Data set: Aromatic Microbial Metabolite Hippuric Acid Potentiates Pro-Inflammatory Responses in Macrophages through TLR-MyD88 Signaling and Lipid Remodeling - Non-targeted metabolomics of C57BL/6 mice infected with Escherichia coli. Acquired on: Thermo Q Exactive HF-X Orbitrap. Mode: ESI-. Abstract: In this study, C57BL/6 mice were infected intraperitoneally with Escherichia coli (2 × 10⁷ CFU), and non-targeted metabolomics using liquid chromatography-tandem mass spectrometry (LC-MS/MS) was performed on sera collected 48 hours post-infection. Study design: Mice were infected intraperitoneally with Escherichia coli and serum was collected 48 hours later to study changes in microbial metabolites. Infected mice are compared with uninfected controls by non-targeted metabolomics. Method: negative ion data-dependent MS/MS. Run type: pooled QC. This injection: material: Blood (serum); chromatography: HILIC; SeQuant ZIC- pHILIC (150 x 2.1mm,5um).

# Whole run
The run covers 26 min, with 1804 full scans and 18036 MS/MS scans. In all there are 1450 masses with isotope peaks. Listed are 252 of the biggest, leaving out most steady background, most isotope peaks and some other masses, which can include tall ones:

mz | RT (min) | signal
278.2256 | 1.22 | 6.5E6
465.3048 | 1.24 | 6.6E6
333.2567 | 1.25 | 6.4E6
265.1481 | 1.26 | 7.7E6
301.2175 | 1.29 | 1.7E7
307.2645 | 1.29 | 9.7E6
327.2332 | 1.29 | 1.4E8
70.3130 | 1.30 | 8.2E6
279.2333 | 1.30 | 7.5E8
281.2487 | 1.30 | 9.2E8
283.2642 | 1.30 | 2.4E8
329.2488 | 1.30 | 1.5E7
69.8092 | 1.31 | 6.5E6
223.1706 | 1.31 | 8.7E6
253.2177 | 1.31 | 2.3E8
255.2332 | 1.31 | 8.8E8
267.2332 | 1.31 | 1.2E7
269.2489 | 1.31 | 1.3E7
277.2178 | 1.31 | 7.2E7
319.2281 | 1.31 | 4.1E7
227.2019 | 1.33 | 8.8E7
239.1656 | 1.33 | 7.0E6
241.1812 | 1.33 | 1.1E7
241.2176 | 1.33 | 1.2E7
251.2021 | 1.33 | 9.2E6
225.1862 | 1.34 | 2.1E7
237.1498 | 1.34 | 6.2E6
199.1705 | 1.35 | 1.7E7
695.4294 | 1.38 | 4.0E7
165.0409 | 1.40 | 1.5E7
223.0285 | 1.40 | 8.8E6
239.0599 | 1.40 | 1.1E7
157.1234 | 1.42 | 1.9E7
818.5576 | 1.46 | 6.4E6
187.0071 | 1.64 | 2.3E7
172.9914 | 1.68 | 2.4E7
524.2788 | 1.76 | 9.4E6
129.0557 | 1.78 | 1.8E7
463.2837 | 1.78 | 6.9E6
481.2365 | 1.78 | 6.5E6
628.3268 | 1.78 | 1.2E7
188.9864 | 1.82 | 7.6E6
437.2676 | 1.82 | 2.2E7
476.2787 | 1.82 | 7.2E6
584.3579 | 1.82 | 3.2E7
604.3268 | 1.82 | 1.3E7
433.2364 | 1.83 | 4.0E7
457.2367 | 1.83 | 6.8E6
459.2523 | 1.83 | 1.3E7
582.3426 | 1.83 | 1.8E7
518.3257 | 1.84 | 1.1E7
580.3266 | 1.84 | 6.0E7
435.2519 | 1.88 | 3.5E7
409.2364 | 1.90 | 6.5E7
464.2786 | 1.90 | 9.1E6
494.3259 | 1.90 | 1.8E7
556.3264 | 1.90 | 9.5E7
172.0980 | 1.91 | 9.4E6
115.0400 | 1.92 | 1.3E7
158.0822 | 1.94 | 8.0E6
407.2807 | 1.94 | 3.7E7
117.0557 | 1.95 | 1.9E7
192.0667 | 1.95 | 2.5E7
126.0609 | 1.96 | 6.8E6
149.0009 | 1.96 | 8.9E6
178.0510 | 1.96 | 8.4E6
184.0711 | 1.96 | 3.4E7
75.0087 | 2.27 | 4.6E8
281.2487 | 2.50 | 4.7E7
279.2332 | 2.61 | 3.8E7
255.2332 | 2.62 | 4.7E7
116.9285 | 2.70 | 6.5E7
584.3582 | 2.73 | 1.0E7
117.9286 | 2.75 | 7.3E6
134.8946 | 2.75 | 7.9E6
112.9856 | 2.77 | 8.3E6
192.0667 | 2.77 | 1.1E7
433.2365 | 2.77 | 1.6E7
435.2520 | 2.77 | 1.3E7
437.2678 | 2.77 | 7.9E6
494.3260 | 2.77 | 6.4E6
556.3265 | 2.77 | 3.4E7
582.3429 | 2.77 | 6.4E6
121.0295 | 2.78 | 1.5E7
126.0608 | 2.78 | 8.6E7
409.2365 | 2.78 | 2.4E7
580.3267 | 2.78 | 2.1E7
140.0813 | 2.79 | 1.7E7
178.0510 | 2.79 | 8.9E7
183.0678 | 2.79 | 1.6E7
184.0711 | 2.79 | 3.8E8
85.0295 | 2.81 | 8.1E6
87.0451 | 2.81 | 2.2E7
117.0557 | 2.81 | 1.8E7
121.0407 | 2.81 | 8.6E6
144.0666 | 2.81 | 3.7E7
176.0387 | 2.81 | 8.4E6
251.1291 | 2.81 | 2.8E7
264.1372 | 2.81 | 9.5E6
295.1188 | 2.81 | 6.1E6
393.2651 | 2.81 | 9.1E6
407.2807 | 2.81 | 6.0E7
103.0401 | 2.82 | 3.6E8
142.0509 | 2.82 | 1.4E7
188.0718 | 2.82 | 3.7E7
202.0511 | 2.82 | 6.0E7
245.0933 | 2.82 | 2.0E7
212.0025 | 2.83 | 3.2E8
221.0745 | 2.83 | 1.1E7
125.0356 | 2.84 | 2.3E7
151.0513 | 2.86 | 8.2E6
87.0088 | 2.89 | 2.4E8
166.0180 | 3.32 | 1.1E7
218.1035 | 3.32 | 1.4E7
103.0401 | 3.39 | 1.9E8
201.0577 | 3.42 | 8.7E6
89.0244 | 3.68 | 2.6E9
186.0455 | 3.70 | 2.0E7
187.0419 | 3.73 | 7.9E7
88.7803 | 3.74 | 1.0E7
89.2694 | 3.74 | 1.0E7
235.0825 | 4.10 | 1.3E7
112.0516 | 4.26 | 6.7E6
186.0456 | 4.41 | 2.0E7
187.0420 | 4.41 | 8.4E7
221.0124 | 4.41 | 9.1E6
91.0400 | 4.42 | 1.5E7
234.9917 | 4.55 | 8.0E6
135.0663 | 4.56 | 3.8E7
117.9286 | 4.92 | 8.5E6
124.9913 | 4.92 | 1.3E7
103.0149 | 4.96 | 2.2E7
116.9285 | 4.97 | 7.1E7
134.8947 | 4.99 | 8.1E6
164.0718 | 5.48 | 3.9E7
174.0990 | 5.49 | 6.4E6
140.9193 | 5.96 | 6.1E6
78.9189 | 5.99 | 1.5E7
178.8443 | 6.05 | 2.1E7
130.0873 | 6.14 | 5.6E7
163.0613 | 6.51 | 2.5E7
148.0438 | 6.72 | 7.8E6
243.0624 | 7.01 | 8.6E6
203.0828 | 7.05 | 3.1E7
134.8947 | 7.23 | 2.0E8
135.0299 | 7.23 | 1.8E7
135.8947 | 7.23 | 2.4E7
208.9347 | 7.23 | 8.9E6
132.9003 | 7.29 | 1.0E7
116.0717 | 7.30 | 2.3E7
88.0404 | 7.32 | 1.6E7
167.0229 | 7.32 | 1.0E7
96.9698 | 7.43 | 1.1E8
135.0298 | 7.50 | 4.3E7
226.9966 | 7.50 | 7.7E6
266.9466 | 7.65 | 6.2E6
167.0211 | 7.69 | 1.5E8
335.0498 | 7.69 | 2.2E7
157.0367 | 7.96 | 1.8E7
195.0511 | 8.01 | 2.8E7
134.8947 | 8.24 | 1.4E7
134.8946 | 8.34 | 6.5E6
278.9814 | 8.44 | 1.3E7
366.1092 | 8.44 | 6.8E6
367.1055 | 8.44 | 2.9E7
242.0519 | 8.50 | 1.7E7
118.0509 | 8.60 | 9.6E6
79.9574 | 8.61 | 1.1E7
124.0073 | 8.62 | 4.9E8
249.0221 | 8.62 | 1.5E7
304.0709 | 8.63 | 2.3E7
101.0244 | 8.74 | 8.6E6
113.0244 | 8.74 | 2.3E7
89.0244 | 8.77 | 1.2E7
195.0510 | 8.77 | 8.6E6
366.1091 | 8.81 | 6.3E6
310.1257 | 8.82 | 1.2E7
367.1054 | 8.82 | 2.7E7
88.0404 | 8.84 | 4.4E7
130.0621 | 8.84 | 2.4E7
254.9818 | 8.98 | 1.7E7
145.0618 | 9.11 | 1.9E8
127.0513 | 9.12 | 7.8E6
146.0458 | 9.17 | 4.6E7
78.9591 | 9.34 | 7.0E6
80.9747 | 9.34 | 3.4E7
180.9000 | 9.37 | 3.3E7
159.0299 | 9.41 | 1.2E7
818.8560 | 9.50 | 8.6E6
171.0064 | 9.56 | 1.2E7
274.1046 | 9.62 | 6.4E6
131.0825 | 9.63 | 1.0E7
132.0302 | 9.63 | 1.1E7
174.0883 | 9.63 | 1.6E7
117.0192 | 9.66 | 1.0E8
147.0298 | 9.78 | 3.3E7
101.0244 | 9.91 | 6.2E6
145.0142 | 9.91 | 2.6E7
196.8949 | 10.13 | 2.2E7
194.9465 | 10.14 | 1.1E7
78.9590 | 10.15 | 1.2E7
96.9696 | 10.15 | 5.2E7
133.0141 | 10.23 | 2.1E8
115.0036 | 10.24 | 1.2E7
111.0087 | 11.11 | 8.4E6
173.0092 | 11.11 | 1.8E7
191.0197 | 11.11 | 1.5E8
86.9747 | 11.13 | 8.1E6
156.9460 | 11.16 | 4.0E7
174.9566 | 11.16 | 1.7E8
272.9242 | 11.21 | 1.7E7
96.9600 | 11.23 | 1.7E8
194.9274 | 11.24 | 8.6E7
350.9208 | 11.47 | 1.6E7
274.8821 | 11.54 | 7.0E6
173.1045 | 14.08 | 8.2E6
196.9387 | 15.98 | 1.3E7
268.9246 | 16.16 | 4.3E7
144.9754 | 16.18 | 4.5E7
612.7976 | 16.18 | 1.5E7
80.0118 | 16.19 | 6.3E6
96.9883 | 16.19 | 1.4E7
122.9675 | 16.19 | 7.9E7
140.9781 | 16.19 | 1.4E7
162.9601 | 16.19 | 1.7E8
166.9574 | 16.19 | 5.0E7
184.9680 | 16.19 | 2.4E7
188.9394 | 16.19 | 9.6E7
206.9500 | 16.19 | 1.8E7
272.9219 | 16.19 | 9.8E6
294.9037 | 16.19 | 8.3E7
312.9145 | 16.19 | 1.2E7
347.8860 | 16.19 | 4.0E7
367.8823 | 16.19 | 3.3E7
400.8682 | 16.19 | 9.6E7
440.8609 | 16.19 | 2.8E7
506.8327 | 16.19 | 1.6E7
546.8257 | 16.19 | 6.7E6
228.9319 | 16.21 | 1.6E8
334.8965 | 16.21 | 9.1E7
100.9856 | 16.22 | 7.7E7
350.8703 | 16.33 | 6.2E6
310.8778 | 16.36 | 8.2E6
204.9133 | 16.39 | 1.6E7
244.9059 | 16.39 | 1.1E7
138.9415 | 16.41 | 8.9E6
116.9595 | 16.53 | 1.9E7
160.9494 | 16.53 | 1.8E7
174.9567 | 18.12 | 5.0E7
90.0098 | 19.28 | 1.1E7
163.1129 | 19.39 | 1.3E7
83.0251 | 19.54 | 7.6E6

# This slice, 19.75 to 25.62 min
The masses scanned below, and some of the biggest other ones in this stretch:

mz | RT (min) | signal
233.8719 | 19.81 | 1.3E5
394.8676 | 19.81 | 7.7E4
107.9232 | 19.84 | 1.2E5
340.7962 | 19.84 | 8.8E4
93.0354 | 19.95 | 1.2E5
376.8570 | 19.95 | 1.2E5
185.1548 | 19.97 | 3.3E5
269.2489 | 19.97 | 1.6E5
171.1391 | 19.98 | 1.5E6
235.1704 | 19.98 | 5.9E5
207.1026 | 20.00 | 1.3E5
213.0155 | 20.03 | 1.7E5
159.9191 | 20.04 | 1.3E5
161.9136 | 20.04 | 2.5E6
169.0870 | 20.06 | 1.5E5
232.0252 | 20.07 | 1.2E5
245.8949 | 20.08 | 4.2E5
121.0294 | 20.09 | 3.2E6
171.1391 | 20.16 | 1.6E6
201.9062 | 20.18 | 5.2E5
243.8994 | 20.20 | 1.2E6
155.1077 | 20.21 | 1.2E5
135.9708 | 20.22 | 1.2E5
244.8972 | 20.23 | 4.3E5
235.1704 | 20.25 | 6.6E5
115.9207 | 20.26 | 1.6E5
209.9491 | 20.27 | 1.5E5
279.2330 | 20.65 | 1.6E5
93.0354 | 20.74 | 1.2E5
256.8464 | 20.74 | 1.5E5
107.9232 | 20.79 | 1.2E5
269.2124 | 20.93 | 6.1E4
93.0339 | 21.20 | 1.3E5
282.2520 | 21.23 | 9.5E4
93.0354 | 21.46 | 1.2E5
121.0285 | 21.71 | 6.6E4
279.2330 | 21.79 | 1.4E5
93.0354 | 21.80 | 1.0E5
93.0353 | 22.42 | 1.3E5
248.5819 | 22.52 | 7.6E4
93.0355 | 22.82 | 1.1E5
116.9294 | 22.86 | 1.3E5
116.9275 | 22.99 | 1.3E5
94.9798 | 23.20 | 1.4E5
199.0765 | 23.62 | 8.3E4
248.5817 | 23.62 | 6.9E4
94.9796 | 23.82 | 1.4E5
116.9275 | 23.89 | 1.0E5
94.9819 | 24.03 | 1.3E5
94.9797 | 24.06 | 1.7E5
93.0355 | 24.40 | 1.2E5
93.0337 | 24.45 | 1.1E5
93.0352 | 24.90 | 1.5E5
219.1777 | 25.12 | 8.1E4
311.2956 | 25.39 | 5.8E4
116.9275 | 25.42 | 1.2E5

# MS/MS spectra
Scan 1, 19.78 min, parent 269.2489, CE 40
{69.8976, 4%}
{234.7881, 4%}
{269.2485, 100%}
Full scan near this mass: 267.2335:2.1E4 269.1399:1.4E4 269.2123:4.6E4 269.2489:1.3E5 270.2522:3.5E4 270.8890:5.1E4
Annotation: Ion formula probably C17H33O2-. This scan alone may not settle the call.

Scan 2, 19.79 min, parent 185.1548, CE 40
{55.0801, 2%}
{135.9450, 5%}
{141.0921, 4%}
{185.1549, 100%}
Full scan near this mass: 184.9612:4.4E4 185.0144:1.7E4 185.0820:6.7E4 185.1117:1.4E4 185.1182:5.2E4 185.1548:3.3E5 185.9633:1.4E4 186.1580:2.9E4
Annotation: The ion is C11H21O2-.

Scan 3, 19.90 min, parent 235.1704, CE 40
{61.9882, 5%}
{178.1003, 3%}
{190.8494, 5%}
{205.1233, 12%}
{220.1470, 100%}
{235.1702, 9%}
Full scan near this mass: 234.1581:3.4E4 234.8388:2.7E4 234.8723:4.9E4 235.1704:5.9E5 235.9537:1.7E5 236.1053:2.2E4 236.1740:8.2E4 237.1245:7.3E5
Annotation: Ion C15H23O2-, likely [M-H]- of C15H24O2; structure open. Confidence 1.00.
Ranked candidates for C15H24O2 [M-H]-:
  2,6-di-tert-butyl-4-methoxyphenol, COc1cc(C(C)(C)C)c(O)c(C(C)(C)C)c1 (0.31)
  2,5-Di-tert-butyl-4-methoxyphenol, COc1cc(C(C)(C)C)c(O)cc1C(C)(C)C (0.16)
  not listed (0.53)
Annotated peaks:
  m/z 205.1233 C13H17O2- (C2H6 lost)
  m/z 220.1470 C14H20O2-•
  m/z 235.1702 C15H23O2- precursor

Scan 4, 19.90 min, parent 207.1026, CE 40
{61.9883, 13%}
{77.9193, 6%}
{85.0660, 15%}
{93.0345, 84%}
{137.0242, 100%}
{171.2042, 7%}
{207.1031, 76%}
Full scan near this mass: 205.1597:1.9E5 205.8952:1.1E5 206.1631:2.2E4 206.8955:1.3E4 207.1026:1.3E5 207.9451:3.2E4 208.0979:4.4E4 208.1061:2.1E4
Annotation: The ion is C12H15O3-. Confidence 1.00.
Annotated peaks:
  m/z 85.0660 C5H9O- (C7H6O2 lost)
  m/z 93.0345 C6H5O- (C6H10O2 lost)
  m/z 137.0242 C7H5O3- (C5H10 lost)
  m/z 207.1031 C12H15O3- precursor

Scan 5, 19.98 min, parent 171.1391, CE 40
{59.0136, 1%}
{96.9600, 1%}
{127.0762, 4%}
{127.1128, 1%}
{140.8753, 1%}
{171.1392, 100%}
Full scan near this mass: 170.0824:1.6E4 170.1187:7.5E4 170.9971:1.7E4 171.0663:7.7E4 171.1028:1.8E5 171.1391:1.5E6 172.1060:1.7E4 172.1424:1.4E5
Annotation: Ion C10H19O2-, likely [M-H]- of C10H20O2; structure open. Confidence 0.97.
Annotated peaks:
  m/z 59.0136 C2H3O2- (C8H16 lost)
  m/z 127.0762 C7H11O2- (C3H8 lost)
  m/z 127.1128 C8H15O- (C2H4O lost)
  m/z 171.1392 C10H19O2- precursor

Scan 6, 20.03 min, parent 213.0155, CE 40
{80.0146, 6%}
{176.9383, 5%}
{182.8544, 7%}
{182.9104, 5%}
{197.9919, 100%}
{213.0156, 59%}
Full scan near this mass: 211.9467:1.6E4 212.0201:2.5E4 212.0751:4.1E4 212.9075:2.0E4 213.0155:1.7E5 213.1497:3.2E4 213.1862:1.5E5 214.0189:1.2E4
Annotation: Ion C7H5N2O6-, likely [M-H]- of C7H6N2O6; structure open. Confidence 0.86. The spectrum may be mixed.
Annotated peaks:
  m/z 80.0146 C4H2NO- (C3H3NO5 lost)
  m/z 213.0156 C7H5N2O6- precursor

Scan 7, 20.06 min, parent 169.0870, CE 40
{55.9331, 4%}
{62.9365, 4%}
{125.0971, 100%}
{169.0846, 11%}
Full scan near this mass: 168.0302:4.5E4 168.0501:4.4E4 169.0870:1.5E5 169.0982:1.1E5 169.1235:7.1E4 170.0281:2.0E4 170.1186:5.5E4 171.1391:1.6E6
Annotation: Ion C9H13O3-, likely [M-H]- of C9H14O3; structure open. Confidence 0.91.
Annotated peaks:
  m/z 125.0971 C8H13O- (CO2 lost)

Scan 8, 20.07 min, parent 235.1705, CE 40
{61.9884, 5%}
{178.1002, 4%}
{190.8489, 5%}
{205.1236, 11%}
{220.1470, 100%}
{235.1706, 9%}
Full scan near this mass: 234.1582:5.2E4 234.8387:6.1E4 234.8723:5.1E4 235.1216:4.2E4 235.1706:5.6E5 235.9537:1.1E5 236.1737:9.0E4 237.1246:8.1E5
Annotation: Ion C15H23O2-, likely [M-H]- of C15H24O2; structure open. Confidence 1.00. Likely class: Phenols.
Ranked candidates for C15H24O2 [M-H]-:
  2,6-di-tert-butyl-4-methoxyphenol, COc1cc(C(C)(C)C)c(O)c(C(C)(C)C)c1 (0.31)
  2,5-Di-tert-butyl-4-methoxyphenol, COc1cc(C(C)(C)C)c(O)cc1C(C)(C)C (0.16)
  not listed (0.53)
Annotated peaks:
  m/z 205.1236 C13H17O2- (C2H6 lost)
  m/z 220.1470 C14H20O2-•
  m/z 235.1706 C15H23O2- precursor

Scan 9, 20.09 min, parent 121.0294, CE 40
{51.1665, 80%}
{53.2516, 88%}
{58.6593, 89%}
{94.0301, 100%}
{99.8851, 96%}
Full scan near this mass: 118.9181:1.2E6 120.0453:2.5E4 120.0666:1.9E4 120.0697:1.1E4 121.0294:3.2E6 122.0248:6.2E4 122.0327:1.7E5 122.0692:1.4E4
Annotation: The ion is C7H5O2-. May be an in-source fragment. Much of the strong signal is not assigned to this ion.

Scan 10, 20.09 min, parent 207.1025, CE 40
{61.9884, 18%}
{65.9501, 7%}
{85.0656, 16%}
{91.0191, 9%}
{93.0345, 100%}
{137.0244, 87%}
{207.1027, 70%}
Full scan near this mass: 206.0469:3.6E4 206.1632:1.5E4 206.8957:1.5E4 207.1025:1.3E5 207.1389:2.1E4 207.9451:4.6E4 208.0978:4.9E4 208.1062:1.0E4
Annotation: The ion is C12H15O3-. Confidence 1.00. Likely class: Benzene and substituted derivatives.
Annotated peaks:
  m/z 85.0656 C5H9O- (C7H6O2 lost)
  m/z 93.0345 C6H5O- (C6H10O2 lost)
  m/z 137.0244 C7H5O3- (C5H10 lost)
  m/z 207.1027 C12H15O3- precursor

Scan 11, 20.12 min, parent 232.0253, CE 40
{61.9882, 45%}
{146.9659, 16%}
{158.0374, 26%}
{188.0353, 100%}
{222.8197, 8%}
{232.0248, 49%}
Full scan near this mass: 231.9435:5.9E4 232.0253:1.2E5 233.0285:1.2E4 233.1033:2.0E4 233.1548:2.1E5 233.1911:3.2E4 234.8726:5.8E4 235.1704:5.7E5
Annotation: The ion is C11H6NO5-. Confidence 0.99.
Annotated peaks:
  m/z 158.0374 C10H6O2-•
  m/z 188.0353 C10H6NO3- (CO2 lost)
  m/z 232.0248 C11H6NO5- precursor

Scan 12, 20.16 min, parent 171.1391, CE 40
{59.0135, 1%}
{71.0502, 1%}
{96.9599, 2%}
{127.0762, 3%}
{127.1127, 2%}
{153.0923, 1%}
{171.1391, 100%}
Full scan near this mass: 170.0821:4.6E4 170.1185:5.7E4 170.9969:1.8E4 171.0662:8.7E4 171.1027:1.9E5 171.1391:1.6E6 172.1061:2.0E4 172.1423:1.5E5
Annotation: Ion C10H19O2-, likely [M-H]- of C10H20O2; structure open. Confidence 0.96.
Annotated peaks:
  m/z 59.0135 C2H3O2- (C8H16 lost)
  m/z 71.0502 C4H7O- (C6H12O lost)
  m/z 127.0762 C7H11O2- (C3H8 lost)
  m/z 127.1127 C8H15O- (C2H4O lost)
  m/z 171.1391 C10H19O2- precursor

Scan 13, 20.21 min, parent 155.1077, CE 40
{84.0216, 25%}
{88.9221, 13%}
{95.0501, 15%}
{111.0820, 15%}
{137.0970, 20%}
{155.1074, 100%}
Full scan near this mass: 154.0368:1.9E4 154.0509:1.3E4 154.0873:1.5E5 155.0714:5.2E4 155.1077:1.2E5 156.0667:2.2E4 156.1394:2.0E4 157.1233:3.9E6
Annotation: Ion C9H15O2-, likely [M-H]- of C9H16O2; structure open. Confidence 0.84.
Annotated peaks:
  m/z 95.0501 C6H7O- (C3H8O lost)
  m/z 111.0820 C7H11O- (C2H4O lost)
  m/z 137.0970 C9H13O- (H2O lost)
  m/z 155.1074 C9H15O2- precursor

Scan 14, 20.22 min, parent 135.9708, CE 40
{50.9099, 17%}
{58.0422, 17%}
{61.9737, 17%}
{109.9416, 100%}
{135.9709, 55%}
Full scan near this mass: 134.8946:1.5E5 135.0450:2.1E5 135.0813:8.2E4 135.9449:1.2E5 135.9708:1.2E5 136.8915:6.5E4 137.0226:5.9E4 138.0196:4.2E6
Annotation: Reads as inorganic or metal-containing ion. Confidence 0.65. The spectrum may be mixed.

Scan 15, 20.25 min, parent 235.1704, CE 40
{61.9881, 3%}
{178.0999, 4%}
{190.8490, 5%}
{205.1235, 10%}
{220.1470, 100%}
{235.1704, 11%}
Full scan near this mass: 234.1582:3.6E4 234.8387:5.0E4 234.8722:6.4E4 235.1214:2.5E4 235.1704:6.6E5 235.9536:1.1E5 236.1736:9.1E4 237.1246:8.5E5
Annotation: Ion C15H23O2-, likely [M-H]- of C15H24O2; structure open. Confidence 1.00. Likely class: Phenols.
Ranked candidates for C15H24O2 [M-H]-:
  2,6-di-tert-butyl-4-methoxyphenol, COc1cc(C(C)(C)C)c(O)c(C(C)(C)C)c1 (0.31)
  2,5-Di-tert-butyl-4-methoxyphenol, COc1cc(C(C)(C)C)c(O)cc1C(C)(C)C (0.16)
  not listed (0.53)
Annotated peaks:
  m/z 205.1235 C13H17O2- (C2H6 lost)
  m/z 220.1470 C14H20O2-•
  m/z 235.1704 C15H23O2- precursor

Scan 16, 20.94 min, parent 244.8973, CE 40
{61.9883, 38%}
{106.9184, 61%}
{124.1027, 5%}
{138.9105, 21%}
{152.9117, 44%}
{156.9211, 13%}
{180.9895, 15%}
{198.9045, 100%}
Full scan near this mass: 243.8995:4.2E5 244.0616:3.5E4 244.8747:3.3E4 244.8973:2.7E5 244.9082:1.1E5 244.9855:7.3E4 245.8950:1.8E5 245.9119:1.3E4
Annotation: Reads as inorganic or metal-containing ion. Confidence 0.80.

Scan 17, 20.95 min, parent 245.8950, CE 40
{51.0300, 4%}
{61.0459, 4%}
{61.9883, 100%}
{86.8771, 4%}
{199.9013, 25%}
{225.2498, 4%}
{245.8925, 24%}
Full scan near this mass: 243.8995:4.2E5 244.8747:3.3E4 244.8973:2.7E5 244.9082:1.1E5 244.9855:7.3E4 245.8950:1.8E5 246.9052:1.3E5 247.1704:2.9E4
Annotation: Reads as inorganic or metal-containing ion. This scan alone may not settle the call. Confidence 0.78.

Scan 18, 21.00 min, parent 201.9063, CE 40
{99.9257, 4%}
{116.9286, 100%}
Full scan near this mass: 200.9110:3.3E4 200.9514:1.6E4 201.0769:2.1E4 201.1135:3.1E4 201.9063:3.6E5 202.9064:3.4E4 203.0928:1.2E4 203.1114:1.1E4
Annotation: Reads as inorganic or metal-containing ion. Confidence 0.65.

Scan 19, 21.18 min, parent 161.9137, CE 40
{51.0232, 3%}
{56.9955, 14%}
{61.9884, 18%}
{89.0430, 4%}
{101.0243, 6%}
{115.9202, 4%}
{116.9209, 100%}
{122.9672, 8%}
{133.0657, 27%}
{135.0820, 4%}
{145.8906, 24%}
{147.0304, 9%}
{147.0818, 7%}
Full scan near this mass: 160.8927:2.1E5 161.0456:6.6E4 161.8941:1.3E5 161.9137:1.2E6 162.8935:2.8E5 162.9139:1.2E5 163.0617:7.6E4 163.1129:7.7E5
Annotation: No confident match or formula.

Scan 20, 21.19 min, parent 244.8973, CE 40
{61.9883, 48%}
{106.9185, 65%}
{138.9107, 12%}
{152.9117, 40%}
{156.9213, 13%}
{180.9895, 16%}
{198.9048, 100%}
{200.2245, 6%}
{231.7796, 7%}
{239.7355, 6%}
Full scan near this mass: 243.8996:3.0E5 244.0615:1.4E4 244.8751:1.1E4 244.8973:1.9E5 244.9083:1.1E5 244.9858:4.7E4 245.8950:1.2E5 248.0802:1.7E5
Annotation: Reads as inorganic or metal-containing ion. Confidence 0.80.

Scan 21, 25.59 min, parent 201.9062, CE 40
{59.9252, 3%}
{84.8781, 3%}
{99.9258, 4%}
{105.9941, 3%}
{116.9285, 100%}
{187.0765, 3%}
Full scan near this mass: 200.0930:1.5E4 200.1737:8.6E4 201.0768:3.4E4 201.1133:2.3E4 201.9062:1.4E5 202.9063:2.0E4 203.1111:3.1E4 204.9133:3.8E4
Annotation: Reads as inorganic or metal-containing ion. Confidence 0.65.

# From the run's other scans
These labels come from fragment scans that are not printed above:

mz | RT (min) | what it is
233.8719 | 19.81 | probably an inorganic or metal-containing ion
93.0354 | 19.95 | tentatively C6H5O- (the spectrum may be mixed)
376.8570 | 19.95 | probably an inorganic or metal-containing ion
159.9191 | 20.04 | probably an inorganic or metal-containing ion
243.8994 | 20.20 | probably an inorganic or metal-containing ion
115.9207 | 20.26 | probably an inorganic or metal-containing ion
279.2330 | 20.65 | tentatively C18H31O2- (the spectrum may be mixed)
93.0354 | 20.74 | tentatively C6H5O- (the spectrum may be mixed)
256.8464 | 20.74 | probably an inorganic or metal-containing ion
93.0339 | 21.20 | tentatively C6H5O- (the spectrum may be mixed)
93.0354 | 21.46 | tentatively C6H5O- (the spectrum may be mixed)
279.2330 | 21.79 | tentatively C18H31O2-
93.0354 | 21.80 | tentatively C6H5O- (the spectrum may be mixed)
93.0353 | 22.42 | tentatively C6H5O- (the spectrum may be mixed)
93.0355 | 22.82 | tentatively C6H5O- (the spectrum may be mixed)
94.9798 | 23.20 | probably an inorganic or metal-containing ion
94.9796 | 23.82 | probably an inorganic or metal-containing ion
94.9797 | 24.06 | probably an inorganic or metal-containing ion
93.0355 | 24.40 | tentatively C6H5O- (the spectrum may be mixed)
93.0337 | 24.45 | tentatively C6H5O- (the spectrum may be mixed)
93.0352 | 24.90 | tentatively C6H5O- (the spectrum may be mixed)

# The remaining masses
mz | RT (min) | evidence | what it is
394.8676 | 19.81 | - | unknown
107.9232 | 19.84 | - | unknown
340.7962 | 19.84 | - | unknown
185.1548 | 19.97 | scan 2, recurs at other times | probably C11H21O2- (perhaps background, or a peak's tail)
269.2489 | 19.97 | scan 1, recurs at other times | tentatively C17H33O2- (perhaps background, or a peak's tail)
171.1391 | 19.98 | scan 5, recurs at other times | probably C10H20O2 [M-H]- (perhaps background, or a peak's tail)
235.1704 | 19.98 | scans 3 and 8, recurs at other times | probably C15H24O2 [M-H]- (perhaps background, or a peak's tail)
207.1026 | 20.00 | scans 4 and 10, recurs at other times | C12H15O3- (perhaps background, or a peak's tail)
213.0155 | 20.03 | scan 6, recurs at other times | probably C7H6N2O6 [M-H]- (the spectrum may be mixed) (perhaps background, or a peak's tail)
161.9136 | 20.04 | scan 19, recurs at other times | unknown (perhaps background, or a peak's tail)
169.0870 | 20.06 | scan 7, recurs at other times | probably C9H14O3 [M-H]- (perhaps background, or a peak's tail)
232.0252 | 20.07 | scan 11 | C11H6NO5-
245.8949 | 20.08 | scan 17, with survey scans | probably an isotope peak of 243.8994
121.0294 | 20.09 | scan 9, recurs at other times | probably C7H5O2- (the spectrum may be mixed) (perhaps background, or a peak's tail)
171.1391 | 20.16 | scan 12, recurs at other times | probably C10H20O2 [M-H]- (perhaps background, or a peak's tail)
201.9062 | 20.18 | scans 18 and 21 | probably an inorganic or metal-containing ion
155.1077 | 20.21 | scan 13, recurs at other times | probably C9H16O2 [M-H]- (perhaps background, or a peak's tail)
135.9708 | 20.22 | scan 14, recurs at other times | probably an inorganic or metal-containing ion (perhaps background, or a peak's tail)
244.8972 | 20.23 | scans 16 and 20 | probably an inorganic or metal-containing ion
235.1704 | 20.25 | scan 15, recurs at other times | probably C15H24O2 [M-H]- (perhaps background, or a peak's tail)
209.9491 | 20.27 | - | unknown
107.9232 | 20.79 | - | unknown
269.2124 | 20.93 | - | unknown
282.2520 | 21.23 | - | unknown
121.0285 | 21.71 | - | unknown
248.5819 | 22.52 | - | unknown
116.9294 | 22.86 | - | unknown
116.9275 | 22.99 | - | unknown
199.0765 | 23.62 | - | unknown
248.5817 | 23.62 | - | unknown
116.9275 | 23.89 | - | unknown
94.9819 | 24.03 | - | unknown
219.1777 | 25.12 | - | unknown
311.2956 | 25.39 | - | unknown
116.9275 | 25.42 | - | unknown